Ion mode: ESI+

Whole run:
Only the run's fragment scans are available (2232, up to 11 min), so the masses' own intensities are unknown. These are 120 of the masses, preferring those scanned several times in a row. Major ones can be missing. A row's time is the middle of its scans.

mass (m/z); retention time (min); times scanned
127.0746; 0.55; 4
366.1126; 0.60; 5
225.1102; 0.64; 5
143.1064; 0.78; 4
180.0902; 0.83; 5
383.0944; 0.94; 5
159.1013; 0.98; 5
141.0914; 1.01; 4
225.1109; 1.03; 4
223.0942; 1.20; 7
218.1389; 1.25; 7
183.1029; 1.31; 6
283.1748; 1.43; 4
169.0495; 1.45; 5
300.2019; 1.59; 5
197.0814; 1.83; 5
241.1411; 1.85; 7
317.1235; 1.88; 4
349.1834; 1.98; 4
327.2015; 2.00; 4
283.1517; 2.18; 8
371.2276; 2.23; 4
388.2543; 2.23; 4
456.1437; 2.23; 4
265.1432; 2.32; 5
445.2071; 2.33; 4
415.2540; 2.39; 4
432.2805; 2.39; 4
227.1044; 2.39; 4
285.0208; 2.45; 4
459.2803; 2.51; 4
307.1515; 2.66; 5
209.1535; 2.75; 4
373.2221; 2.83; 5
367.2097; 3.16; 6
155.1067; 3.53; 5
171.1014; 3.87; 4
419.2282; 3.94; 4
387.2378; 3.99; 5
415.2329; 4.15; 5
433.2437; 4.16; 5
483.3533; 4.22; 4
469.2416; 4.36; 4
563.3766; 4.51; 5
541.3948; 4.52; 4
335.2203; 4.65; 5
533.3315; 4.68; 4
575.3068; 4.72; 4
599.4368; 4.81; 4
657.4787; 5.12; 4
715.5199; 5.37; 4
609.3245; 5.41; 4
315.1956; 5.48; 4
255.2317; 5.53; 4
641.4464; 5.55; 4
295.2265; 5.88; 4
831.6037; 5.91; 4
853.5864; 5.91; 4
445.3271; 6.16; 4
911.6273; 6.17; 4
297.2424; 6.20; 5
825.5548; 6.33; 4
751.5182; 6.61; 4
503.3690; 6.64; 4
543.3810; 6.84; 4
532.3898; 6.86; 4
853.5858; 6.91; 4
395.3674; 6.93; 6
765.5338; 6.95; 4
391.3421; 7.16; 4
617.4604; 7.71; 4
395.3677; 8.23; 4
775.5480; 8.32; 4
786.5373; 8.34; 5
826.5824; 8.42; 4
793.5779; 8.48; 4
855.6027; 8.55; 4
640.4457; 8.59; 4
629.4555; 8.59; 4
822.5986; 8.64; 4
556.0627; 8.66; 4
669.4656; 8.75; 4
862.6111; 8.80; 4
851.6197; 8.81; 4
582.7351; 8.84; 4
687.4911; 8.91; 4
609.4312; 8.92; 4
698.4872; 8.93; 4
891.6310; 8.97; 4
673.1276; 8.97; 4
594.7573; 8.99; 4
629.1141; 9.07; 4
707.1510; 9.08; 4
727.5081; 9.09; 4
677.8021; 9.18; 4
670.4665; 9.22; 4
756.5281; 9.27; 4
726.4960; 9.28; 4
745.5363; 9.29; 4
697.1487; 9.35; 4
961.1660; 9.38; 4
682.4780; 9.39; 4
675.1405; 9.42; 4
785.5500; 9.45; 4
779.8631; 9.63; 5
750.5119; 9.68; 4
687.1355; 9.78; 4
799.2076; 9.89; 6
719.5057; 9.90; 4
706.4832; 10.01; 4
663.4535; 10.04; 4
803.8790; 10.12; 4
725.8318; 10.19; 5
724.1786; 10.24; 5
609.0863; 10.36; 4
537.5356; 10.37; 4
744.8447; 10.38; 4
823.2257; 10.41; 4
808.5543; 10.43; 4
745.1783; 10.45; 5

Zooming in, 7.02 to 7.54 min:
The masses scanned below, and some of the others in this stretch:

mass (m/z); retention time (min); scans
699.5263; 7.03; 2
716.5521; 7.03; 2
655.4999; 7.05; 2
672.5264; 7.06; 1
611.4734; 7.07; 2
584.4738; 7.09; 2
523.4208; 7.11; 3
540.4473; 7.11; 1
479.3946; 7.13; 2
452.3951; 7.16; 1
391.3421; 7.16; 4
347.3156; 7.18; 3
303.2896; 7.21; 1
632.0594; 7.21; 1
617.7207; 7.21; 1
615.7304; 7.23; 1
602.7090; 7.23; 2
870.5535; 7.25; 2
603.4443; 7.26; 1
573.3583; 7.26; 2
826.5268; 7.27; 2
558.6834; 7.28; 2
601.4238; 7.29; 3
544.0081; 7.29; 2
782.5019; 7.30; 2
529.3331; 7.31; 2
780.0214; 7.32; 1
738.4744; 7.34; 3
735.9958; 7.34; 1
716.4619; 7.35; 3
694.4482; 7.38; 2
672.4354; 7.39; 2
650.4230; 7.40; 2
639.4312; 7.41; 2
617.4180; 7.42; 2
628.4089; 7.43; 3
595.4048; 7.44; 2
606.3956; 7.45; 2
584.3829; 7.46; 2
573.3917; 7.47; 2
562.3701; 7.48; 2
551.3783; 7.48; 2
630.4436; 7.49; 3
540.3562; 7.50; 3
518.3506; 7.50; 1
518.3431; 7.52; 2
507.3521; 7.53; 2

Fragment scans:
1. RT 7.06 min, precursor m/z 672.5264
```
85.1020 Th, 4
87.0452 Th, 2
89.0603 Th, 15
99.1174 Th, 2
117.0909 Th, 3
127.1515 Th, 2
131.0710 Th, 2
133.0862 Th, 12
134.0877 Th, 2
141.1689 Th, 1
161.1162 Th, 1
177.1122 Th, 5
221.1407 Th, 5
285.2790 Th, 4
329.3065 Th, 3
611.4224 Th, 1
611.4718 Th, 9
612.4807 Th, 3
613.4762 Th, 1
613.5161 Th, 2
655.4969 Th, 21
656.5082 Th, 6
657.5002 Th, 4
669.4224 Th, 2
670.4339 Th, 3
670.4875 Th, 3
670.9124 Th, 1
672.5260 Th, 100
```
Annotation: Ion formula C34H74NO11+; adduct and structure open.

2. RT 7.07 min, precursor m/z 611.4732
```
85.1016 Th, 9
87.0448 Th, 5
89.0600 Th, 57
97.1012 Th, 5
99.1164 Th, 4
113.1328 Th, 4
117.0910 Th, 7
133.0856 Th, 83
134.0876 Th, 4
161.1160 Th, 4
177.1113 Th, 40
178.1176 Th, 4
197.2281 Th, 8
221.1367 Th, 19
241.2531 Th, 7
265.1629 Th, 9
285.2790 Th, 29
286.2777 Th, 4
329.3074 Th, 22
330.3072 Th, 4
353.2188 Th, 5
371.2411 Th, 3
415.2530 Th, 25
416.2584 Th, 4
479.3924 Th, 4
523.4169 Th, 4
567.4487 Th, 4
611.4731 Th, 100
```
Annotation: Peaks explained: 285.2790 C18H37O2+, 177.1113 C8H17O4+, 133.0856 C6H13O3+, 89.0600 C4H9O2+. [M+H]+ of C32H66O10; probably CCCCCCCCCCCCCCOCCOCCOCCOCCOCCOCCOCCOCCOCCO or a near isomer.

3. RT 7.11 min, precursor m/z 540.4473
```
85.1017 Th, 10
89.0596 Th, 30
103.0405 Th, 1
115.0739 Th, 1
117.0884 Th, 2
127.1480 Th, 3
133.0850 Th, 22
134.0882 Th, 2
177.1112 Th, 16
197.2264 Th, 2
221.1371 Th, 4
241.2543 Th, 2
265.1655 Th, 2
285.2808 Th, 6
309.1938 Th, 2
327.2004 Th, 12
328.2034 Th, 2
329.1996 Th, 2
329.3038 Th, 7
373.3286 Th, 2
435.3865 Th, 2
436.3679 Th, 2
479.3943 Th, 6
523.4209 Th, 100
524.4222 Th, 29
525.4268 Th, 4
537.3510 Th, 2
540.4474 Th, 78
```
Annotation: Mass differences fit NH3 to 523.4209. Best ion formula, uncertain: C28H62NO8+. A better scan would help confirm this.
Chance of each structure for C28H58O8 [M+NH4]+:
  CCCCCCCCCCCCCCOCCOCCOCCOCCOCCOCCOCCO (0.24)
  not listed (0.76)

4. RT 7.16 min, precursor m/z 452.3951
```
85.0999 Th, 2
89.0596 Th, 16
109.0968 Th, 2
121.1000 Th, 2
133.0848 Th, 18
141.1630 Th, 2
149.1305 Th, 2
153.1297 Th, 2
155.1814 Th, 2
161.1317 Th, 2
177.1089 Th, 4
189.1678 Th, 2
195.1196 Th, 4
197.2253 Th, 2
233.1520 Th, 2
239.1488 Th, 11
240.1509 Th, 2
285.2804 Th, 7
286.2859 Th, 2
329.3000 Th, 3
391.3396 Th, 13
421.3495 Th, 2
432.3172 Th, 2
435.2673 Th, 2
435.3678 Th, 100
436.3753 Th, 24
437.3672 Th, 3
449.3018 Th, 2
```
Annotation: Mass differences fit NH3 to 435.3678. Best ion formula, uncertain: C24H54NO6+. A better scan would help confirm this.
Chance of each structure for C24H50O6 [M+NH4]+:
  CCCCCCCCCCCCCCOCCOCCOCCOCCOCCO (0.25)
  not listed (0.75)

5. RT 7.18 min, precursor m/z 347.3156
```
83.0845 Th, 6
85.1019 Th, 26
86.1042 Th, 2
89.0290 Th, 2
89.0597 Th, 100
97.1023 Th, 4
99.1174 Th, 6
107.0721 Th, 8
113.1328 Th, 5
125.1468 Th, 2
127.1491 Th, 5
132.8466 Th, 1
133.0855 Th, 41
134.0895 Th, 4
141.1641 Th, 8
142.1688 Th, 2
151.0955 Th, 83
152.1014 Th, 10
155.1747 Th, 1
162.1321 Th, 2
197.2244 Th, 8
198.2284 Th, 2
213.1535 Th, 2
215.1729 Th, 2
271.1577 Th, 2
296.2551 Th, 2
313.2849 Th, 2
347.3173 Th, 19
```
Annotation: Likely formula C20H42O4 ([M+H]+, ion C20H43O4+). A better scan would help confirm this.
Chance of each structure for C20H42O4 [M+H]+:
  2-[2-(2-tetradecoxyethoxy)ethoxy]ethanol, CCCCCCCCCCCCCCOCCOCCOCCO (0.35)
  1-[2-[2-(2-hexoxyethoxy)ethoxy]ethoxy]octane, CCCCCCCCOCCOCCOCCOCCCCCC (0.03)
  not listed (0.62)

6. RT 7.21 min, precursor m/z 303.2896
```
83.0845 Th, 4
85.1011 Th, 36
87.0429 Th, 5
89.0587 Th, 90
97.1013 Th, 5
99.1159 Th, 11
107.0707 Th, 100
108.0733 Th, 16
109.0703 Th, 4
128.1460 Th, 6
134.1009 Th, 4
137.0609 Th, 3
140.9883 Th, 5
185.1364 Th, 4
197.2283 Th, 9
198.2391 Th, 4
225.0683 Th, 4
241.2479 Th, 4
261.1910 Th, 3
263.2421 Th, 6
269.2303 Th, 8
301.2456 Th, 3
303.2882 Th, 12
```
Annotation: Best ion formula, uncertain: C18H39O3+. A better scan would help confirm this.
Chance of each structure for C18H38O3 [M+H]+:
  2-(2-tetradecoxyethoxy)ethanol, CCCCCCCCCCCCCCOCCOCCO (0.10)
  2-methoxy-3-tetradecoxypropan-1-ol, CCCCCCCCCCCCCCOCC(CO)OC (0.06)
  2-(2-tetradecan-4-yloxyethoxy)ethanol, CCCCCCCCCCC(CCC)OCCOCCO (0.05)
  2-(2-tetradecan-7-yloxyethoxy)ethanol, CCCCCCCC(CCCCCC)OCCOCCO (0.03)
  2-[2-(8-ethyldodecan-6-yloxy)ethoxy]ethanol, CCCCCC(CC(CC)CCCC)OCCOCCO (0.03)
  not listed (0.73)

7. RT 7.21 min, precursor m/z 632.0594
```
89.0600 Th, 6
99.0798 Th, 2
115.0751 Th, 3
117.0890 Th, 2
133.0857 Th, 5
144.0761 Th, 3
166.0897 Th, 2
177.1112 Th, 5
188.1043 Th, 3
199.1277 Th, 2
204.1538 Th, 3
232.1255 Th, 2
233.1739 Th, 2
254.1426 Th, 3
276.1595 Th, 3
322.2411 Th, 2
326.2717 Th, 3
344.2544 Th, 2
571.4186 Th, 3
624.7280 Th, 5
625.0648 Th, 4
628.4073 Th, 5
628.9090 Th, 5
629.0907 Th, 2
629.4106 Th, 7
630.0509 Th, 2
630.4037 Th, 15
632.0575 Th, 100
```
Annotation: By mass alone: 133.0857 C6H13O3+, 115.0751 C6H11O2+, 89.0600 C4H9O2+. No confident formula. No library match.

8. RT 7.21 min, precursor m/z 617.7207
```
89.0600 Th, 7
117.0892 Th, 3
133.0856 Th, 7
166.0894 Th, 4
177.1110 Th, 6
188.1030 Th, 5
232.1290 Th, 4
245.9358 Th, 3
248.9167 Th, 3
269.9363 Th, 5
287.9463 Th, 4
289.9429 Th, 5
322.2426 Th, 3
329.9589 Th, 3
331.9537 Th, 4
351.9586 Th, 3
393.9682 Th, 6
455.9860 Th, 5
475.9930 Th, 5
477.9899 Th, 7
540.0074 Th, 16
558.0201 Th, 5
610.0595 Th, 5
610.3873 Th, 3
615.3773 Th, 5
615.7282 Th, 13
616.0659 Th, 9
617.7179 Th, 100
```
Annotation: Reads as inorganic or metal-containing ion. A better scan would help confirm this.

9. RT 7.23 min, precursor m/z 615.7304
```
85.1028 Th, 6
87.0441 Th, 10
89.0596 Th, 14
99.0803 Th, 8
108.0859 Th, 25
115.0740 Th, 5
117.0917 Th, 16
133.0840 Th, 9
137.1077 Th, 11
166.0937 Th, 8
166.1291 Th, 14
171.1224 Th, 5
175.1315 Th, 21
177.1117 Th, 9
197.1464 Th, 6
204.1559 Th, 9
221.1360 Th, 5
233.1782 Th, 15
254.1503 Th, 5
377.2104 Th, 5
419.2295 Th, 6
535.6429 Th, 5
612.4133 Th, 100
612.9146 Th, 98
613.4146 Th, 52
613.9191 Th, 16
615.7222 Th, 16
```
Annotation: By mass alone: 137.1077 C8H13N2+, 99.0803 C6H11O+, 89.0596 C4H9O2+, 87.0441 C4H7O2+. No confident formula. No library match.

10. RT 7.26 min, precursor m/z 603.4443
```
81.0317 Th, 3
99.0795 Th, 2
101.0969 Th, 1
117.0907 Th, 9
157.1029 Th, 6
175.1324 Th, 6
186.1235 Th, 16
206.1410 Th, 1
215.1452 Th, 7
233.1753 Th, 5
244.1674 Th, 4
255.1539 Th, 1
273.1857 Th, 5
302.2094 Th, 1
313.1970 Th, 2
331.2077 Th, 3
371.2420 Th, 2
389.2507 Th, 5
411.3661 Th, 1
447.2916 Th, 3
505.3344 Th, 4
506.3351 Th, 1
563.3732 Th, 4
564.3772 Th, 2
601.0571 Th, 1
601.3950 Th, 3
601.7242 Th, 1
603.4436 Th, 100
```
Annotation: Best ion formula, uncertain: C31H64NaO9+.

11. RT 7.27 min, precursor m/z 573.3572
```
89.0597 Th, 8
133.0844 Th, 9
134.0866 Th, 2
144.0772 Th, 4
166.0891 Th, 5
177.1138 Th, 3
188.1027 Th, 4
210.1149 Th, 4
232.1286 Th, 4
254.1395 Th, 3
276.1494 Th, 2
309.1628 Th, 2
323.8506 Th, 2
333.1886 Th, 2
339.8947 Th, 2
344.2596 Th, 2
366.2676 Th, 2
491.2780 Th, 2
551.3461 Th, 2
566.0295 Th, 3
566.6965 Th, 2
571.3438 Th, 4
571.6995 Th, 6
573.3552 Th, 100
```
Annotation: By mass alone: 144.0772 C5H10N3O2+, 89.0597 C4H9O2+. No confident formula. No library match.

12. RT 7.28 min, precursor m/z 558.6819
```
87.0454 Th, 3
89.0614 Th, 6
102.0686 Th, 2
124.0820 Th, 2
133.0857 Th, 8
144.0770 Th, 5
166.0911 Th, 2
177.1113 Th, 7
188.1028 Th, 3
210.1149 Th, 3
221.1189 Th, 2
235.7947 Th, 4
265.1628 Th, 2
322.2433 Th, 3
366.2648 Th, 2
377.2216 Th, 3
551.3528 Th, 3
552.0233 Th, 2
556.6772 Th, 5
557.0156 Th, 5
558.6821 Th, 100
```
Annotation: By mass alone: 144.0770 C5H10N3O2+, 133.0857 C6H13O3+. No confident formula. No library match.

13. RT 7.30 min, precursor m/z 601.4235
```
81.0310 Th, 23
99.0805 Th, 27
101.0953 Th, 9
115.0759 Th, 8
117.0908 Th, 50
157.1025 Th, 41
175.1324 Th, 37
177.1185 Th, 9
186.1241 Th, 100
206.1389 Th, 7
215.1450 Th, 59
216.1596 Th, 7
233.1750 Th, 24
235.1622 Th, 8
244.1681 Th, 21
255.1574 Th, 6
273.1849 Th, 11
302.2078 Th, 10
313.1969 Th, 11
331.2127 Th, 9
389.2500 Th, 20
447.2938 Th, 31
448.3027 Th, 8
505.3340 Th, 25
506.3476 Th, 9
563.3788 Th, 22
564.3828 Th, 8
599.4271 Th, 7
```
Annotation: By mass alone: 117.0908 C6H13O2+, 99.0805 C6H11O+. No confident formula. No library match.

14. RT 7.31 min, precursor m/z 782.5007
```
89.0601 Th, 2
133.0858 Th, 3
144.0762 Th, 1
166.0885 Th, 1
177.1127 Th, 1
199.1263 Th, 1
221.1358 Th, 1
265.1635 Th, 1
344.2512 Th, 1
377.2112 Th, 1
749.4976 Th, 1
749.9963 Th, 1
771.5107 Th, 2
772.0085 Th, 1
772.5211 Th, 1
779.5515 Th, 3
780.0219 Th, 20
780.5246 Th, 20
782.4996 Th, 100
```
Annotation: By mass alone: 133.0858 C6H13O3+, 89.0601 C4H9O2+. No confident formula. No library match.

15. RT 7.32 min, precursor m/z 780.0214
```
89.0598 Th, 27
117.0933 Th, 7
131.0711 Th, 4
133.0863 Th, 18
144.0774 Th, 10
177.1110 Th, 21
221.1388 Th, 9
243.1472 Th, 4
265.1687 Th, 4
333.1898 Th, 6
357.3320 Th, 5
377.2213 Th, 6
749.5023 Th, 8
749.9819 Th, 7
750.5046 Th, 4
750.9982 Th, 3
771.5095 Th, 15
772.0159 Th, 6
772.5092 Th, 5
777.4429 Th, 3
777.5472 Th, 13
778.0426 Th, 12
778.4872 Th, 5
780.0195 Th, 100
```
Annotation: By mass alone: 133.0863 C6H13O3+, 89.0598 C4H9O2+. No confident formula. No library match.

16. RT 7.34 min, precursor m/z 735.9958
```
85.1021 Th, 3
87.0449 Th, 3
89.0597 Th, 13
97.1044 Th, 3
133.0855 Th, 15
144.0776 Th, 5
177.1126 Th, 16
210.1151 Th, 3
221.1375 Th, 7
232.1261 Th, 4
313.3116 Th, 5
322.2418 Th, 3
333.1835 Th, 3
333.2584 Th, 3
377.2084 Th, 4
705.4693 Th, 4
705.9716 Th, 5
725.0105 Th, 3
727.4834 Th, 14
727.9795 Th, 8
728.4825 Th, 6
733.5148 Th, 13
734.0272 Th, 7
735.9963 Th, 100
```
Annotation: By mass alone: 133.0855 C6H13O3+, 89.0597 C4H9O2+. No confident formula. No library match.

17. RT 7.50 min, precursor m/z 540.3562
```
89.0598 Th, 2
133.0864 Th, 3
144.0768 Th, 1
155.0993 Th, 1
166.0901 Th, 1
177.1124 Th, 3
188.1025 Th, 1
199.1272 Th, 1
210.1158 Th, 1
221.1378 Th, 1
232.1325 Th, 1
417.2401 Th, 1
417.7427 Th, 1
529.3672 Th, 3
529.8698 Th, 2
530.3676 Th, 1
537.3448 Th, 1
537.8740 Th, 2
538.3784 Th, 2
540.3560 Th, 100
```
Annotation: By mass alone: 144.0768 C5H10N3O2+, 133.0864 C6H13O3+, 89.0598 C4H9O2+. No confident formula. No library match.

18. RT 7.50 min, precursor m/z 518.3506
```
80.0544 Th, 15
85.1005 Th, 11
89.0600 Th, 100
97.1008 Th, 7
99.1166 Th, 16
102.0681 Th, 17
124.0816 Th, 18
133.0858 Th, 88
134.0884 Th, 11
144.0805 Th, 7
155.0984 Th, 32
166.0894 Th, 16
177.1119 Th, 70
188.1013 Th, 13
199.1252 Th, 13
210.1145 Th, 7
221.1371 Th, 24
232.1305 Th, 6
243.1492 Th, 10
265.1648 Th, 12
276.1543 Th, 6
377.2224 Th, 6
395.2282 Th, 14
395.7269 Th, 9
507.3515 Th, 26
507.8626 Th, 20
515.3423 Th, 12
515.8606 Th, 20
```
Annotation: By mass alone: 144.0805 C10H10N+, 133.0858 C6H13O3+, 99.1166 C7H15+, 97.1008 C7H13+, 89.0600 C4H9O2+. No confident formula. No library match.

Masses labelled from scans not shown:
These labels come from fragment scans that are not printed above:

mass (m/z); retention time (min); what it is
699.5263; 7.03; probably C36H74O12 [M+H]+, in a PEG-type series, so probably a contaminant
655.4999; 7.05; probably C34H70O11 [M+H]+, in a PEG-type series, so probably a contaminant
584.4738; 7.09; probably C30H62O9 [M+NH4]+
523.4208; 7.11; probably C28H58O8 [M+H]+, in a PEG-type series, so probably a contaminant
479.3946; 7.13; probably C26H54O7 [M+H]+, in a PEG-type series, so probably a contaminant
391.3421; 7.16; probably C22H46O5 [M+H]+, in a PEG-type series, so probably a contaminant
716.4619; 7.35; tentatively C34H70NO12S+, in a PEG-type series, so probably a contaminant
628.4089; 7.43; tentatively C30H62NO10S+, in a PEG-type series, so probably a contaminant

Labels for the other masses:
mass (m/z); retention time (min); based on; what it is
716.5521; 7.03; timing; probably [M+NH4]+ of the molecule that gives 699.5263 (C36H74O12), in a PEG-type series, so probably a contaminant
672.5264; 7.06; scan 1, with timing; probably [M+NH4]+ of the molecule that gives 655.4999 (C34H70O11), in a PEG-type series, so probably a contaminant
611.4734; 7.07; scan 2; likely CCCCCCCCCCCCCCOCCOCCOCCOCCOCCOCCOCCOCCOCCO or an isomer, C32H66O10 [M+H]+, usually a lab contaminant
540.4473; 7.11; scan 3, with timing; probably [M+NH4]+ of the molecule that gives 523.4208 (C28H58O8), in a PEG-type series, so probably a contaminant
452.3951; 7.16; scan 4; tentatively C24H54NO6+
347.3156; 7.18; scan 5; probably C20H42O4 [M+H]+, in a PEG-type series, so probably a contaminant
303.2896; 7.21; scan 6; tentatively C18H39O3+, in a PEG-type series, so probably a contaminant
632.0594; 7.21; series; likely a PEG-type polymer or detergent, one of a series with steps of C2H4O
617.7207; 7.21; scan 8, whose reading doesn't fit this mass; unknown
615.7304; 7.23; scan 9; unknown
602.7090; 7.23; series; likely a PEG-type polymer or detergent, one of a series with steps of C2H4O
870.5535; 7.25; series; likely a PEG-type polymer or detergent, one of a series with steps of C2H4O
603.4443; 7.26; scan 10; tentatively C31H64NaO9+
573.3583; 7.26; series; likely a PEG-type polymer or detergent, one of a series with steps of C2H4O
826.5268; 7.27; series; likely a PEG-type polymer or detergent, one of a series with steps of C2H4O
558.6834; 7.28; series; likely a PEG-type polymer or detergent, one of a series with steps of C2H4O
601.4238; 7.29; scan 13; unknown
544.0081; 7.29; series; likely a PEG-type polymer or detergent, one of a series with steps of C2H4O
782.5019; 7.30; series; likely a PEG-type polymer or detergent, one of a series with steps of C2H4O
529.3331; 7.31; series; likely a PEG-type polymer or detergent, one of a series with steps of C2H4O
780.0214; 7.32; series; likely a PEG-type polymer or detergent, one of a series with steps of C2H4O
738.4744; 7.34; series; likely a PEG-type polymer or detergent, one of a series with steps of C2H4O
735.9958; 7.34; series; likely a PEG-type polymer or detergent, one of a series with steps of C2H4O
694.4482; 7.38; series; likely a PEG-type polymer or detergent, one of a series with steps of C2H4O
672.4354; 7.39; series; likely a PEG-type polymer or detergent, one of a series with steps of C2H4O
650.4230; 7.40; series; likely a PEG-type polymer or detergent, one of a series with steps of C2H4O
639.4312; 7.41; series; likely a PEG-type polymer or detergent, one of a series with steps of C2H4O
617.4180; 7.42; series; likely a PEG-type polymer or detergent, one of a series with steps of C2H4O
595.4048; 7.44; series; likely a PEG-type polymer or detergent, one of a series with steps of C2H4O
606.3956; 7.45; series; likely a PEG-type polymer or detergent, one of a series with steps of C2H4O
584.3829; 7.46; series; likely a PEG-type polymer or detergent, one of a series with steps of C2H4O
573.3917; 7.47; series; likely a PEG-type polymer or detergent, one of a series with steps of C2H4O
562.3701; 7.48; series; likely a PEG-type polymer or detergent, one of a series with steps of C2H4O
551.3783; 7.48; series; likely a PEG-type polymer or detergent, one of a series with steps of C2H4O
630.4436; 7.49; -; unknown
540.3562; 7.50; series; likely a PEG-type polymer or detergent, one of a series with steps of C2H4O
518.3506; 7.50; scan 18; unknown
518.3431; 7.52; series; likely a PEG-type polymer or detergent, one of a series with steps of C2H4O
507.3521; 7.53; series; likely a PEG-type polymer or detergent, one of a series with steps of C2H4O

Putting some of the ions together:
- At 7.03 min, 2 masses probably come from one molecule, C36H74O12, in a PEG-type series, so probably a contaminant: 699.5263 [M+H]+ and 716.5521 [M+NH4]+.
- At 7.05 min, 2 masses probably come from one molecule, C34H70O11, in a PEG-type series, so probably a contaminant: 655.4999 [M+H]+ and 672.5264 [M+NH4]+.
- At 7.11 min, 2 masses probably come from one molecule, C28H58O8, in a PEG-type series, so probably a contaminant: 523.4208 [M+H]+ and 540.4473 [M+NH4]+.